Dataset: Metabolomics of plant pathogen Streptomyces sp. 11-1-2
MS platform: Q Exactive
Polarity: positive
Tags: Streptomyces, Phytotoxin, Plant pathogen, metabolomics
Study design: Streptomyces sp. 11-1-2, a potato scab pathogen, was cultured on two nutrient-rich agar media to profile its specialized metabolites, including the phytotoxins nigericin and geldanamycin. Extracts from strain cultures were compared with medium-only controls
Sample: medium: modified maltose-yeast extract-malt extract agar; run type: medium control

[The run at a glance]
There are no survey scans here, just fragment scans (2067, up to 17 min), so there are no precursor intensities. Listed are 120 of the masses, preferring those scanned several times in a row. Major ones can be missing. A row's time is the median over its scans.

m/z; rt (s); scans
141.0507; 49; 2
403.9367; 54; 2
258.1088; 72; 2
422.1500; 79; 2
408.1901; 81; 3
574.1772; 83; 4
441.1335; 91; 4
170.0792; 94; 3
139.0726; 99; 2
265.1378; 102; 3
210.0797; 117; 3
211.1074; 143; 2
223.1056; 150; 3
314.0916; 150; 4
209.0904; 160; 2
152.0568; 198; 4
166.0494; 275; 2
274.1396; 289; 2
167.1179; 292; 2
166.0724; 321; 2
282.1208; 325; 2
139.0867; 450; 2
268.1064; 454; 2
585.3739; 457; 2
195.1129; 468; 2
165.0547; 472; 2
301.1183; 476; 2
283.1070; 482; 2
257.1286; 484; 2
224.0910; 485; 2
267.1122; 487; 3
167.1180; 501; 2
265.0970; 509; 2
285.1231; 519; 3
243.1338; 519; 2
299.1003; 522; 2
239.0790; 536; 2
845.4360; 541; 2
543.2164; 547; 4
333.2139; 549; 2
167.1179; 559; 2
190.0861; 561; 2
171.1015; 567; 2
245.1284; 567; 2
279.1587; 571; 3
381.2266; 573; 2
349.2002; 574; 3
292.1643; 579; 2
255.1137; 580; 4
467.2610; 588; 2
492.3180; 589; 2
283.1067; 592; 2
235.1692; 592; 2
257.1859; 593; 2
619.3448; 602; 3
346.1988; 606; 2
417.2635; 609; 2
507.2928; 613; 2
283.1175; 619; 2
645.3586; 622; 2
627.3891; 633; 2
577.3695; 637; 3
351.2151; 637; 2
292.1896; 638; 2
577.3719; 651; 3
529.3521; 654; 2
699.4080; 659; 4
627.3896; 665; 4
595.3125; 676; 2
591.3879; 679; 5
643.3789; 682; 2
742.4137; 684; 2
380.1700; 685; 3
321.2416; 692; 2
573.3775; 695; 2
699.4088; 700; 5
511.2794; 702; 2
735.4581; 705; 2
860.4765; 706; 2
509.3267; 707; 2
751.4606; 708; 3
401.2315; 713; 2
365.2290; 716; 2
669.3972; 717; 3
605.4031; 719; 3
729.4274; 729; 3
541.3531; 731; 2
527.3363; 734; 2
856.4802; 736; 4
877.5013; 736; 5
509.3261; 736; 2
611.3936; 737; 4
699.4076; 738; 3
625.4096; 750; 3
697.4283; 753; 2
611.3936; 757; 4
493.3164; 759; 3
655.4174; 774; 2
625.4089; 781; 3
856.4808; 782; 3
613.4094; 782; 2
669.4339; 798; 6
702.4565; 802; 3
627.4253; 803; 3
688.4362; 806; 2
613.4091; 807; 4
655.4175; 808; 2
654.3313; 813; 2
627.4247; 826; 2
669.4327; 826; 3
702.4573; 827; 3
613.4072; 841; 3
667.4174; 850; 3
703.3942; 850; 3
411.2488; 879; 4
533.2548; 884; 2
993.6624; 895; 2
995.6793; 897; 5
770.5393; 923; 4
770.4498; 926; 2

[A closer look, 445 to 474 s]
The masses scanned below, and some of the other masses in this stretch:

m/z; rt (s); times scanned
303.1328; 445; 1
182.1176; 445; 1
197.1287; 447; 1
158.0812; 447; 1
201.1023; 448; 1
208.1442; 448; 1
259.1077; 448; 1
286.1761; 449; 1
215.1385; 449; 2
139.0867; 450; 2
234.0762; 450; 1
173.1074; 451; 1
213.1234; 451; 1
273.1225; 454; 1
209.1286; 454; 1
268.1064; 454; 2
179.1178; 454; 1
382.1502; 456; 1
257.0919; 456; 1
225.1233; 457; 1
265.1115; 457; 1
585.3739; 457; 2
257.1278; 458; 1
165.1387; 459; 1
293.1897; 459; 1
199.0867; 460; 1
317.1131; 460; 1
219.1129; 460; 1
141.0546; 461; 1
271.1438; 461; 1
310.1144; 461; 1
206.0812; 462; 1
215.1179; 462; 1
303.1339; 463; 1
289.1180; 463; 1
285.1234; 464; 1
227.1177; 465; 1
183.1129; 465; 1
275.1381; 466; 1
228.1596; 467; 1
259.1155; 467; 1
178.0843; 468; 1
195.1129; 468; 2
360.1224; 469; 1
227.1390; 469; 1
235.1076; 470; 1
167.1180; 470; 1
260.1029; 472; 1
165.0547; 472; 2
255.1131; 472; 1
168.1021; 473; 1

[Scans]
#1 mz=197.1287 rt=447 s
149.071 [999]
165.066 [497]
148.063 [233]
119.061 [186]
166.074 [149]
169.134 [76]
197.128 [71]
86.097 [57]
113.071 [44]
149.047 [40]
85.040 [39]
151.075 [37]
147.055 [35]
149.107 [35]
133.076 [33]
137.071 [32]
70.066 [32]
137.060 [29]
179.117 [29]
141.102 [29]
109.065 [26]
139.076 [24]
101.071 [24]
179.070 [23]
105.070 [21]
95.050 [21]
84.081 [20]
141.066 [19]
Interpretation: Ion formula C10H17N2O2+; adduct and structure open. (p = 1.00).
Peak assignments: 86.097 = C5H12N+ | 113.071 = C5H9N2O+ (C5H8O lost) | 119.061 = C7H7N2+ | 149.071 = C8H9N2O+ | 169.134 = C9H17N2O+ (CO lost) | 197.128 = precursor

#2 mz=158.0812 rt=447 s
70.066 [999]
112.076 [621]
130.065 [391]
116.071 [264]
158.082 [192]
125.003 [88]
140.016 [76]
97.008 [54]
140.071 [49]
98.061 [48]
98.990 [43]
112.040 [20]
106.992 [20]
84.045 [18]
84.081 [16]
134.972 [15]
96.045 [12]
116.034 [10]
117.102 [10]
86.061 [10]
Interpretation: Ion formula C7H12NO3+; adduct and structure open. (p = 1.00). Class: Carboxylic acids and derivatives.
Peak assignments: 70.066 = C4H8N+ (C3H4O3 lost) | 98.061 = C5H8NO+ (C2H4O2 lost) | 112.076 = C6H10NO+ (CH2O2 lost) | 116.071 = C5H10NO2+ (C2H2O lost) | 140.071 = C7H10NO2+ (H2O lost) | 158.082 = precursor

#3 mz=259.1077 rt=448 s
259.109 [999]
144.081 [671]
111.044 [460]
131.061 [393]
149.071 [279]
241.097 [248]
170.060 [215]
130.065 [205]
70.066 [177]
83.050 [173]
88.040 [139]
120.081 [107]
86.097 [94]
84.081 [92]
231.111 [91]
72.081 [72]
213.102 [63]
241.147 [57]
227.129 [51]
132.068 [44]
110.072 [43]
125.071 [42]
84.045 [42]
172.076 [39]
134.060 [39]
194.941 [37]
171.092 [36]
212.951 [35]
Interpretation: Ion C14H15N2O3+, likely [M+H]+ of C14H14N2O3; structure open. (p = 0.81).
Peak assignments: 70.066 = C4H8N+ | 72.081 = C4H10N+ | 83.050 = C5H7O+ | 84.045 = C4H6NO+ | 84.081 = C5H10N+ | 88.040 = C3H6NO2+ | 111.044 = C6H7O2+ | 120.081 = C8H10N+ | 125.071 = C6H9N2O+ | 130.065 = C9H8N+ | 131.061 = C8H7N2+ | 134.060 = C8H8NO+ | 144.081 = C10H10N+ | 149.071 = C8H9N2O+ | 170.060 = C11H8NO+ (C3H7NO2 lost) | 171.092 = C11H11N2+ (C3H4O3 lost) | 172.076 = C11H10NO+ (C3H5NO2 lost) | 213.102 = C13H13N2O+ (CH2O2 lost) | 241.097 = C14H13N2O2+ (H2O lost) | 259.109 = precursor

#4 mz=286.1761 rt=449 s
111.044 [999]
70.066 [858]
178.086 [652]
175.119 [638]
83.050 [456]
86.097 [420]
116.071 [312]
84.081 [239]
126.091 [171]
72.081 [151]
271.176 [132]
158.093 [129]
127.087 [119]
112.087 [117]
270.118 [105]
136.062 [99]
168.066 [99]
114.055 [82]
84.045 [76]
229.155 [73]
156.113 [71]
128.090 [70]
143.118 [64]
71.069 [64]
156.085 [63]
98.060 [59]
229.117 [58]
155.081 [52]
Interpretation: Ion C13H24N3O4+, likely [M+H]+ of C13H23N3O4; structure open. (p = 0.77).
Peak assignments: 70.066 = C4H8N+ | 72.081 = C4H10N+ | 83.050 = C5H7O+ | 84.045 = C4H6NO+ | 84.081 = C5H10N+ | 86.097 = C5H12N+ | 98.060 = C5H8NO+ | 111.044 = C6H7O2+ | 112.087 = C5H10N3+ | 114.055 = C5H8NO2+ | 116.071 = C5H10NO2+ | 126.091 = C7H12NO+ | 127.087 = C6H11N2O+ | 143.118 = C7H15N2O+ | 155.081 = C7H11N2O2+ | 156.113 = C7H14N3O+ | 158.093 = C6H12N3O2+ | 168.066 = C8H10NO3+ | 178.086 = C10H12NO2+ | 229.155 = C11H21N2O3+ (C2H3NO lost)

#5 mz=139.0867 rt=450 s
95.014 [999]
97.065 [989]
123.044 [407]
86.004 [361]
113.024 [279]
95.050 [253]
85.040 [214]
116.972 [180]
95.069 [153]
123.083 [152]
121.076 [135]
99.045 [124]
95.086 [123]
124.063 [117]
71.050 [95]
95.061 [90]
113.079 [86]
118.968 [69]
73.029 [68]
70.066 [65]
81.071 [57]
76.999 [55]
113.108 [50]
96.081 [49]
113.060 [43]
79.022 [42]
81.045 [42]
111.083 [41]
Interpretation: Best ion formula, uncertain: C7H11N2O+. Some main peaks are unassigned, so the spectrum may be mixed.

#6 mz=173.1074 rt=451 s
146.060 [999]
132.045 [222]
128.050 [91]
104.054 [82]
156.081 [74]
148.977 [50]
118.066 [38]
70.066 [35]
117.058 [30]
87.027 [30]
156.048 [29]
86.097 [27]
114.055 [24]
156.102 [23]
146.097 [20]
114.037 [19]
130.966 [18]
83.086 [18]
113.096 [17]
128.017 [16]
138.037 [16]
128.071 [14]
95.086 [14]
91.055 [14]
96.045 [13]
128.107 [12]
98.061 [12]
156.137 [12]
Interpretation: Best ion formula, uncertain: C11H13N2+. Some main peaks are unassigned, so the spectrum may be mixed.

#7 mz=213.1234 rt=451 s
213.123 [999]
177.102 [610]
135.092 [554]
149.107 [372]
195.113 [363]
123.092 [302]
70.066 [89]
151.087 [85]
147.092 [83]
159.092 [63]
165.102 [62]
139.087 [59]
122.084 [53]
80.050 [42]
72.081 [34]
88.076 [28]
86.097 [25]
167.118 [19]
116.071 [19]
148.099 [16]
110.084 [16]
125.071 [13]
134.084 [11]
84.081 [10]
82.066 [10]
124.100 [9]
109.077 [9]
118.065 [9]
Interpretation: Ion C10H17N2O3+, likely [M+H]+ of C10H16N2O3; structure open. (p = 0.97). Class: Diazines.
Peak assignments: 70.066 = C4H8N+ | 72.081 = C4H10N+ | 80.050 = C5H6N+ | 86.097 = C5H12N+ | 88.076 = C4H10NO+ | 123.092 = C7H11N2+ (C3H6O3 lost) | 135.092 = C8H11N2+ (C2H6O3 lost) | 139.087 = C7H11N2O+ (C3H6O2 lost) | 147.092 = C9H11N2+ | 149.107 = C9H13N2+ (CH2O2 + H2O lost) | 151.087 = C8H11N2O+ (C2H6O2 lost) | 159.092 = C10H11N2+ (3 H2O lost) | 165.102 = C9H13N2O+ (CH4O2 lost) | 177.102 = C10H13N2O+ (2 H2O lost) | 195.113 = C10H15N2O2+ (H2O lost) | 213.123 = precursor
Structure candidates for C10H16N2O3 [M+H]+, most likely first: 8% Cc1cnc(C)c(CC(O)C(O)CO)n1 (in silico) | 7% 4-(5,6-dimethylpyrazin-2-yl)butane-1,2,3-triol, Cc1ncc(CC(O)C(O)CO)nc1C | 4% Cc1cnc(CC(O)C(O)CO)c(C)n1 (in silico) | 81% none of these

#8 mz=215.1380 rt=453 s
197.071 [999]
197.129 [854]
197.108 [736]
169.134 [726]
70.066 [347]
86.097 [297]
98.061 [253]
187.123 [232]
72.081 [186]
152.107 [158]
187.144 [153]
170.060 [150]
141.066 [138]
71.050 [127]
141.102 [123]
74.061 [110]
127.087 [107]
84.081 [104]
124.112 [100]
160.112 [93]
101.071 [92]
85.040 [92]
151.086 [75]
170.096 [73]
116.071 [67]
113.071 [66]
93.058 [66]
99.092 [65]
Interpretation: Mass differences fit H2O to 197.129, CO to 187.144, CH2O2 to 169.134. By mass alone: 169.134 C9H17N2O+, 152.107 C9H14NO+, 141.102 C7H13N2O+, 141.066 C6H9N2O2+, 127.087 C6H11N2O+, 124.112 C8H14N+, 116.071 C5H10NO2+, 113.071 C5H9N2O+, 101.071 C4H9N2O+, 99.092 C5H11N2+, 98.061 C5H8NO+, 86.097 C5H12N+, 85.040 C3H5N2O+, 84.081 C5H10N+, 74.061 C3H8NO+, 72.081 C4H10N+, 71.050 C4H7O+. Commonly read as 86.097 (leucine or isoleucine immonium), though other structures fit.

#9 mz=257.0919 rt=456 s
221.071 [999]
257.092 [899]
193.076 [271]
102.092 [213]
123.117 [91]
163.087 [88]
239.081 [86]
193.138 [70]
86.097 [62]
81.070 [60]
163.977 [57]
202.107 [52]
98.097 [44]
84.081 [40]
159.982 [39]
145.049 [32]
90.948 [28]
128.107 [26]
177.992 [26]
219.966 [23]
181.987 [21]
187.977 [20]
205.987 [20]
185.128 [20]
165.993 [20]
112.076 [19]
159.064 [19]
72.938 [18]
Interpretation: Best ion formula, uncertain: C14H13N2O3+. (p = 0.65).
Peak assignments: 81.070 = C6H9+ | 193.076 = C13H9N2+ (CH2O2 + H2O lost) | 221.071 = C14H9N2O+ (2 H2O lost) | 239.081 = C14H11N2O2+ (H2O lost) | 257.092 = precursor

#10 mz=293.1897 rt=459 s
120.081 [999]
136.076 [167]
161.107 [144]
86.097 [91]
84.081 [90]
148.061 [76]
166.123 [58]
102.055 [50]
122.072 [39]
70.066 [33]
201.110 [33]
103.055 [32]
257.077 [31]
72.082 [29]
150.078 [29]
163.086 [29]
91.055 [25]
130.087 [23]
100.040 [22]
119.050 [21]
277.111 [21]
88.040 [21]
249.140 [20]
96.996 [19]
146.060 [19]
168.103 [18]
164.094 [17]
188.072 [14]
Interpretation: By mass alone: 86.097 C5H12N+, 84.081 C5H10N+.

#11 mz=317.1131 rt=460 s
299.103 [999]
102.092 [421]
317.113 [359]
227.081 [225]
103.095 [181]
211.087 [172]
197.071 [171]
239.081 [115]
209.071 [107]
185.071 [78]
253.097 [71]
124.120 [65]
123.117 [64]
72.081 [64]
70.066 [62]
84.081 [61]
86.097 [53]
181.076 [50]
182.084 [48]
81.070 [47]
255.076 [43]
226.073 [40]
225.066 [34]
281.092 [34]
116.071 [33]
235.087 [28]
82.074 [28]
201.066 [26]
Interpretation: Ion C16H17N2O5+, likely [M+H]+ of C16H16N2O5; structure open. (p = 0.79).
Peak assignments: 70.066 = C4H8N+ | 72.081 = C4H10N+ | 81.070 = C6H9+ | 84.081 = C5H10N+ | 181.076 = C12H9N2+ | 185.071 = C11H9N2O+ | 197.071 = C12H9N2O+ | 209.071 = C13H9N2O+ | 211.087 = C13H11N2O+ | 227.081 = C13H11N2O2+ (C3H6O3 lost) | 239.081 = C14H11N2O2+ (C2H6O3 lost) | 253.097 = C15H13N2O2+ (CH2O2 + H2O lost) | 255.076 = C14H11N2O3+ (C2H6O2 lost) | 299.103 = C16H15N2O4+ (H2O lost) | 317.113 = precursor

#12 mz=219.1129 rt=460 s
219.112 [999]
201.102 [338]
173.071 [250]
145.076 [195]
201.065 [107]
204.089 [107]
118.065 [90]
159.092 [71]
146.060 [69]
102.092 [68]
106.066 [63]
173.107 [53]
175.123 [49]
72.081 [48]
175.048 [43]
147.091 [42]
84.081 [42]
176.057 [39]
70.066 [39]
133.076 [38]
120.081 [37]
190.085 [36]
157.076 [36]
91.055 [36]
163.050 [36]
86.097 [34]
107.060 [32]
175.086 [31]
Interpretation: Ion formula C12H15N2O2+; adduct and structure open. (p = 0.99).
Peak assignments: 70.066 = C4H8N+ | 72.081 = C4H10N+ | 84.081 = C5H10N+ | 91.055 = C7H7+ | 106.066 = C7H8N+ | 107.060 = C6H7N2+ | 118.065 = C8H8N+ | 120.081 = C8H10N+ (C4H5NO2 lost) | 133.076 = C8H9N2+ (C4H6O2 lost) | 145.076 = C9H9N2+ (C3H6O2 lost) | 146.060 = C9H8NO+ (C3H7NO lost) | 147.091 = C9H11N2+ (C3H4O2 lost) | 157.076 = C10H9N2+ (C2H6O2 lost) | 159.092 = C10H11N2+ (C2H4O2 lost) | 163.050 = C8H7N2O2+ (C4H8 lost) | 173.071 = C10H9N2O+ (C2H6O lost) | 173.107 = C11H13N2+ (CH2O2 lost) | 175.123 = C11H15N2+ (CO2 lost) | 201.102 = C12H13N2O+ (H2O lost) | 204.089 = C11H12N2O2+• | 219.112 = precursor

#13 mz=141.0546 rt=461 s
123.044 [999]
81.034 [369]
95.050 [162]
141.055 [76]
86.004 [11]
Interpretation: Ion C7H9O3+, likely [M+H]+ of C7H8O3; structure open. (p = 0.95).
Peak assignments: 81.034 = C5H5O+ (C2H4O2 lost) | 95.050 = C6H7O+ (CH2O2 lost) | 123.044 = C7H7O2+ (H2O lost) | 141.055 = precursor

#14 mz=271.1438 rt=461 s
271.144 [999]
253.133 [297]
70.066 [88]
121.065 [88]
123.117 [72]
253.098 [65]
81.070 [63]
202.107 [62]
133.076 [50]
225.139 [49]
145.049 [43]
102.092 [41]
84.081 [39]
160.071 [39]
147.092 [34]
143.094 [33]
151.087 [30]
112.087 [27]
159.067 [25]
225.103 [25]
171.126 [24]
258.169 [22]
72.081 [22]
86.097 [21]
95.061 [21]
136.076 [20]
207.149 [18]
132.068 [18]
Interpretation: Formula C16H18N2O2 ([M+H]+), rings plus double bonds: 9. No structure assigned.
Peak assignments: 70.066 = C4H8N+ | 72.081 = C4H10N+ | 81.070 = C6H9+ | 84.081 = C5H10N+ | 86.097 = C5H12N+ | 95.061 = C5H7N2+ | 102.092 = C5H12NO+ | 121.065 = C8H9O+ | 123.117 = C9H15+ | 133.076 = C8H9N2+ | 136.076 = C8H10NO+ | 147.092 = C9H11N2+ | 151.087 = C8H11N2O+ | 225.103 = C14H13N2O+ (C2H6O lost) | 225.139 = C15H17N2+ (CH2O2 lost) | 253.133 = C16H17N2O+ (H2O lost) | 271.144 = precursor

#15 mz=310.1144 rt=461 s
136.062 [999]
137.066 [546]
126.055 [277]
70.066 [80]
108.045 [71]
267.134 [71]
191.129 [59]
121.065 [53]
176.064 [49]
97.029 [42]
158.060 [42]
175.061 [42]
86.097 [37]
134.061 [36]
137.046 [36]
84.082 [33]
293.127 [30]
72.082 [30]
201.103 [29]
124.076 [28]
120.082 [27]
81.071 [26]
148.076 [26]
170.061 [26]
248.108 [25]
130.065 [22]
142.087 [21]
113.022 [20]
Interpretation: Ion C12H16N5O5+, likely [M+H]+ of C12H15N5O5; structure open. (p = 0.95). Class: Purine nucleosides.
Peak assignments: 70.066 = C4H8N+ | 97.029 = C5H5O2+ | 108.045 = C6H6NO+ | 121.065 = C8H9O+ | 126.055 = C6H8NO2+ | 136.062 = C5H6N5+ | 158.060 = C10H8NO+ | 191.129 = C10H15N4+
Structure candidates for C12H15N5O5 [M+H]+, most likely first: 20% CC(=O)OCC1OC(n2cnc3c(N)ncnc32)C(O)C1O | 10% CC(=O)Nc1ncnc2c1ncn2C1OC(CO)C(O)C1O | 70% none of these

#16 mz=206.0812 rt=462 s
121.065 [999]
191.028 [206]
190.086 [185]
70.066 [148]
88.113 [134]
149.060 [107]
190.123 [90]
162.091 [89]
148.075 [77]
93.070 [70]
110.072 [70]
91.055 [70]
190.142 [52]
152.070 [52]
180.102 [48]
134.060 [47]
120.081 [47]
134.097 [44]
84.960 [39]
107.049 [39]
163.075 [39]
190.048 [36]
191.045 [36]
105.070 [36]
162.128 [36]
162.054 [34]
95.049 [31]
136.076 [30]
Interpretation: Best ion formula, uncertain: C11H12NO3+. (p = 0.65).
Peak assignments: 70.066 = C4H8N+ | 91.055 = C7H7+ | 93.070 = C7H9+ | 120.081 = C8H10N+ (C3H2O3 lost) | 121.065 = C8H9O+ (C3H3NO2 lost) | 134.060 = C8H8NO+ (C3H4O2 lost) | 134.097 = C9H12N+ (C2O3 lost) | 148.075 = C9H10NO+ (C2H2O2 lost) | 149.060 = C9H9O2+ (C2H3NO lost) | 152.070 = C8H10NO2+ (C3H2O lost) | 162.091 = C10H12NO+ (CO2 lost)

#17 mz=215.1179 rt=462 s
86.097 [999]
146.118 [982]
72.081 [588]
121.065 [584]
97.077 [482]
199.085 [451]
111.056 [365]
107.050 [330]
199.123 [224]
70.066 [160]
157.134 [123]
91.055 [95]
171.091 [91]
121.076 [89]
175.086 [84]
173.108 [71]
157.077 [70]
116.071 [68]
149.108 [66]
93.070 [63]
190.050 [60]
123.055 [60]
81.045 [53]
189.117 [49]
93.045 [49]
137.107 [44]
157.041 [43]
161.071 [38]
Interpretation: Ion formula C13H15N2O+; adduct and structure open. A better scan would help confirm this.

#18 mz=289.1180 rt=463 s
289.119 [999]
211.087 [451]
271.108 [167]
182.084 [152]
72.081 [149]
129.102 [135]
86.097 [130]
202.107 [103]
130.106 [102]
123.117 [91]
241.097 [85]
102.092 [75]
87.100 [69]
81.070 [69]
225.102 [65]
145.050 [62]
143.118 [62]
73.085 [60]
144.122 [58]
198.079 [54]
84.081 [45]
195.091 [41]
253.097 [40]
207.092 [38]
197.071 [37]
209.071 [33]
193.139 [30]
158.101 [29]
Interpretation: Ion C15H17N2O4+, likely [M+H]+ of C15H16N2O4; structure open. (p = 0.94).
Peak assignments: 72.081 = C4H10N+ | 81.070 = C6H9+ | 84.081 = C5H10N+ | 86.097 = C5H12N+ | 102.092 = C5H12NO+ | 145.050 = C6H9O4+ | 182.084 = C12H10N2+• | 195.091 = C13H11N2+ (C2H6O4 lost) | 197.071 = C12H9N2O+ (C3H8O3 lost) | 198.079 = C12H10N2O+• | 207.092 = C14H11N2+ | 209.071 = C13H9N2O+ | 211.087 = C13H11N2O+ (C2H6O3 lost) | 225.102 = C14H13N2O+ (CH2O2 + H2O lost) | 241.097 = C14H13N2O2+ (CH4O2 lost) | 253.097 = C15H13N2O2+ (2 H2O lost) | 271.108 = C15H15N2O3+ (H2O lost) | 289.119 = precursor

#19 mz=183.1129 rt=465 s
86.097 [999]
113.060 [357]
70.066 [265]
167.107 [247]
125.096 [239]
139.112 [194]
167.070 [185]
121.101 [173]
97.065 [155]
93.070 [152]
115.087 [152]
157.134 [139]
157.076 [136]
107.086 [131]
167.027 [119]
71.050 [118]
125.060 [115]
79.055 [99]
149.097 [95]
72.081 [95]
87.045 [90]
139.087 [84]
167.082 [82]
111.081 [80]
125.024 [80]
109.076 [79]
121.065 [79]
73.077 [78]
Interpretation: Best ion formula, uncertain: C9H15N2O2+. (p = 0.65).
Peak assignments: 70.066 = C4H8N+ | 71.050 = C4H7O+ | 72.081 = C4H10N+ | 73.077 = C3H9N2+ | 79.055 = C6H7+ | 86.097 = C5H12N+ (C4H3NO2 lost) | 87.045 = C4H7O2+ (C5H8N2 lost) | 93.070 = C7H9+ (C2H6N2O2 lost) | 97.065 = C6H9O+ (C3H6N2O lost) | 107.086 = C8H11+ (CH4N2O2 lost) | 109.076 = C6H9N2+ (C3H6O2 lost) | 111.081 = C7H11O+ (C2H4N2O lost) | 113.060 = C6H9O2+ (C3H6N2 lost) | 115.087 = C5H11N2O+ (C4H4O lost) | 121.065 = C8H9O+ (CH6N2O lost) | 125.060 = C7H9O2+ (C2H6N2 lost) | 125.096 = C8H13O+ (CH2N2O lost) | 139.087 = C7H11N2O+ (C2H4O lost) | 167.082 = C8H11N2O2+ (CH4 lost)

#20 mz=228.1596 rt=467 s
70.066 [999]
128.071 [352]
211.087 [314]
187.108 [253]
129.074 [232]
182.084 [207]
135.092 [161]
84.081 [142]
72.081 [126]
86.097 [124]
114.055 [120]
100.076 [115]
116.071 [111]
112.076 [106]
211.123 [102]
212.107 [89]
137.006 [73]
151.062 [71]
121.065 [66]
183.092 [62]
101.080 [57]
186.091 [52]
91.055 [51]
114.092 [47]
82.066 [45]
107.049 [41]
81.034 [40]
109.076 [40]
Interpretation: Ion C12H22NO3+, likely [M+H]+ of C12H21NO3; structure open. (p = 0.74).
Peak assignments: 70.066 = C4H8N+ | 72.081 = C4H10N+ | 81.034 = C5H5O+ | 82.066 = C5H8N+ | 84.081 = C5H10N+ | 86.097 = C5H12N+ | 91.055 = C7H7+ | 100.076 = C5H10NO+ | 107.049 = C7H7O+ | 112.076 = C6H10NO+ | 114.055 = C5H8NO2+ | 114.092 = C6H12NO+ | 116.071 = C5H10NO2+ | 121.065 = C8H9O+ | 128.071 = C6H10NO2+

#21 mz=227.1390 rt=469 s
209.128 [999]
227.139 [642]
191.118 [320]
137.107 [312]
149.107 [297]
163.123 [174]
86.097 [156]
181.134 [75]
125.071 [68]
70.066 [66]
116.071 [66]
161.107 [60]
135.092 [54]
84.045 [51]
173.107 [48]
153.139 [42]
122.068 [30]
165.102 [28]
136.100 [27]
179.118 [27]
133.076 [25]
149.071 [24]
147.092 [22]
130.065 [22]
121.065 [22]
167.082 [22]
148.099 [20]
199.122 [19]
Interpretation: Ion C11H19N2O3+, likely [M+H]+ of C11H18N2O3; structure open. (p = 0.95). Class: Diazines.
Peak assignments: 70.066 = C4H8N+ | 84.045 = C4H6NO+ | 86.097 = C5H12N+ | 116.071 = C5H10NO2+ | 125.071 = C6H9N2O+ | 135.092 = C8H11N2+ (C3H8O3 lost) | 137.107 = C8H13N2+ (C3H6O3 lost) | 149.107 = C9H13N2+ (C2H6O3 lost) | 153.139 = C9H17N2+ (C2H2O3 lost) | 161.107 = C10H13N2+ | 163.123 = C10H15N2+ (CH2O2 + H2O lost) | 173.107 = C11H13N2+ (3 H2O lost) | 181.134 = C10H17N2O+ (CH2O2 lost) | 191.118 = C11H15N2O+ (2 H2O lost) | 209.128 = C11H17N2O2+ (H2O lost) | 227.139 = precursor
Structure candidates for C11H18N2O3 [M+H]+, most likely first: 12% Cc1nc(C)c(CC(O)C(O)CO)nc1C (in silico) | 88% none of these

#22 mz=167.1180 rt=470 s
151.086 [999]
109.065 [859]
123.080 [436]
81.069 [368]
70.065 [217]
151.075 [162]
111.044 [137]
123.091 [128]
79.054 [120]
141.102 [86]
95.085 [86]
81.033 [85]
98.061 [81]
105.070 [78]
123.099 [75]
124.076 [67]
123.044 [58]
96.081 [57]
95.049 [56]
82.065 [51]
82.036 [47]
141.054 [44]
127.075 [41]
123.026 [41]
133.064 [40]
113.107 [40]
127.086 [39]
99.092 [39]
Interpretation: Ion C9H15N2O+, likely [M+H]+ of C9H14N2O; structure open. (p = 0.73).
Peak assignments: 70.065 = C4H8N+ (C5H7NO lost) | 79.054 = C6H7+ (C3H8N2O lost) | 81.033 = C5H5O+ (C4H10N2 lost) | 81.069 = C6H9+ (C3H6N2O lost) | 82.065 = C5H8N+ (C4H7NO lost) | 95.049 = C6H7O+ (C3H8N2 lost) | 95.085 = C7H11+ (C2H4N2O lost) | 96.081 = C6H10N+ (C3H5NO lost) | 98.061 = C5H8NO+ (C4H7N lost) | 105.070 = C8H9+ (CH6N2O lost) | 109.065 = C7H9O+ (C2H6N2 lost) | 123.080 = C8H11O+ (CH4N2 lost) | 124.076 = C7H10NO+ (C2H5N lost) | 141.102 = C7H13N2O+ (C2H2 lost) | 151.086 = C8H11N2O+ (CH4 lost)

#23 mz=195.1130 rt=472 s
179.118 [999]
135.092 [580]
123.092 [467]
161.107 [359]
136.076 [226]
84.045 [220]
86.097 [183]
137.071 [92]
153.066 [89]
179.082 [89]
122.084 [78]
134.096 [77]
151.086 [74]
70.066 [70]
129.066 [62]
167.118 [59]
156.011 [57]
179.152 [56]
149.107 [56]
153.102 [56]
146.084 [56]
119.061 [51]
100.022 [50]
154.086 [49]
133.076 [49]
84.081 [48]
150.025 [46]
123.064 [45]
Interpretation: Ion formula C10H15N2O2+; adduct and structure open. (p = 0.93).
Peak assignments: 70.066 = C4H8N+ | 84.045 = C4H6NO+ | 84.081 = C5H10N+ | 86.097 = C5H12N+ | 119.061 = C7H7N2+ (C3H8O2 lost) | 123.092 = C7H11N2+ (C3H4O2 lost) | 129.066 = C5H9N2O2+ (C5H6 lost) | 133.076 = C8H9N2+ (C2H6O2 lost) | 134.096 = C9H12N+ (CH3NO2 lost) | 135.092 = C8H11N2+ (C2H4O2 lost) | 136.076 = C8H10NO+ (C2H5NO lost) | 137.071 = C7H9N2O+ (C3H6O lost) | 149.107 = C9H13N2+ (CH2O2 lost) | 151.086 = C8H11N2O+ (C2H4O lost) | 153.066 = C7H9N2O2+ (C3H6 lost) | 153.102 = C8H13N2O+ (C2H2O lost) | 154.086 = C8H12NO2+ (C2H3N lost) | 167.118 = C9H15N2O+ (CO lost) | 179.082 = C9H11N2O2+ (CH4 lost)

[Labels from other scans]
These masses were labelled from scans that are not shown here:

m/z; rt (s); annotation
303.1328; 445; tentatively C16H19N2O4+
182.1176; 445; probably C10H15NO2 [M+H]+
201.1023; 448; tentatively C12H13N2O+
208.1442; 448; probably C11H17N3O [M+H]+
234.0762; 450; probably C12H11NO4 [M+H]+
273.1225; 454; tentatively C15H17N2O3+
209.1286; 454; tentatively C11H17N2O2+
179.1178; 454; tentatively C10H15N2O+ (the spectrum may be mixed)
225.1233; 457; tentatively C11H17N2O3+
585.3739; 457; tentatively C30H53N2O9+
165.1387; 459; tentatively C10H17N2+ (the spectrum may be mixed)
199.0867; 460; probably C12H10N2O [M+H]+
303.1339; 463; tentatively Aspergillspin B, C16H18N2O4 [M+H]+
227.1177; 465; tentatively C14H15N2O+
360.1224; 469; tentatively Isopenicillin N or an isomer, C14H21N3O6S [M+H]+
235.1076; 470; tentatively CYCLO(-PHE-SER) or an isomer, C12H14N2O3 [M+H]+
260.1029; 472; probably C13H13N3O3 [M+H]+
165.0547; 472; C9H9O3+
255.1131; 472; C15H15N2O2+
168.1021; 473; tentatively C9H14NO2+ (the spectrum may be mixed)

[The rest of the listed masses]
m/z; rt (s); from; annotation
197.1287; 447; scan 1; C10H17N2O2+
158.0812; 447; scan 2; C7H12NO3+
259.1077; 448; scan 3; probably C14H14N2O3 [M+H]+
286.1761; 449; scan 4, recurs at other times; probably C13H23N3O4 [M+H]+ (perhaps background, or a peak's tail)
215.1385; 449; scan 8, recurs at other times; unlabelled (perhaps background, or a peak's tail)
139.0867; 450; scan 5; tentatively C7H11N2O+ (the spectrum may be mixed)
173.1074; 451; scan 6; tentatively C11H13N2+ (the spectrum may be mixed)
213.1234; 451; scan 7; probably C10H16N2O3 [M+H]+
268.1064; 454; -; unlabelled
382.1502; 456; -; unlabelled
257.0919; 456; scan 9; tentatively C14H13N2O3+
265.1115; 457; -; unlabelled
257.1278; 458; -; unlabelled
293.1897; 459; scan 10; unlabelled
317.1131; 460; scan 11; probably C16H16N2O5 [M+H]+
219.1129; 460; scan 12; C12H15N2O2+
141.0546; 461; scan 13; probably C7H8O3 [M+H]+
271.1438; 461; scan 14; probably C16H18N2O2 [M+H]+
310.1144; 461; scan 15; probably C12H15N5O5 [M+H]+
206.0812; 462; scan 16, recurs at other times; tentatively C11H12NO3+ (perhaps background, or a peak's tail)
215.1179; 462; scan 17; probably C13H15N2O+
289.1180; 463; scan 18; probably C15H16N2O4 [M+H]+
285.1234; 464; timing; probably [M+H-H2O]+ of the molecule that gives 303.1339 (tentatively Aspergillspin B)
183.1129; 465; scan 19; tentatively C9H15N2O2+
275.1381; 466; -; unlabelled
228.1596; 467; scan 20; probably C12H21NO3 [M+H]+
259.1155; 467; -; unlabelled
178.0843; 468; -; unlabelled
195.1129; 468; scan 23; C10H15N2O2+
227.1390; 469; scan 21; probably C11H18N2O3 [M+H]+
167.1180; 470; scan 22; probably C9H14N2O [M+H]+

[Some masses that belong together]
- At 463 s, 2 masses probably come from one molecule, tentatively Aspergillspin B (C16H18N2O4): 303.1339 [M+H]+ and 285.1234 [M+H-H2O]+.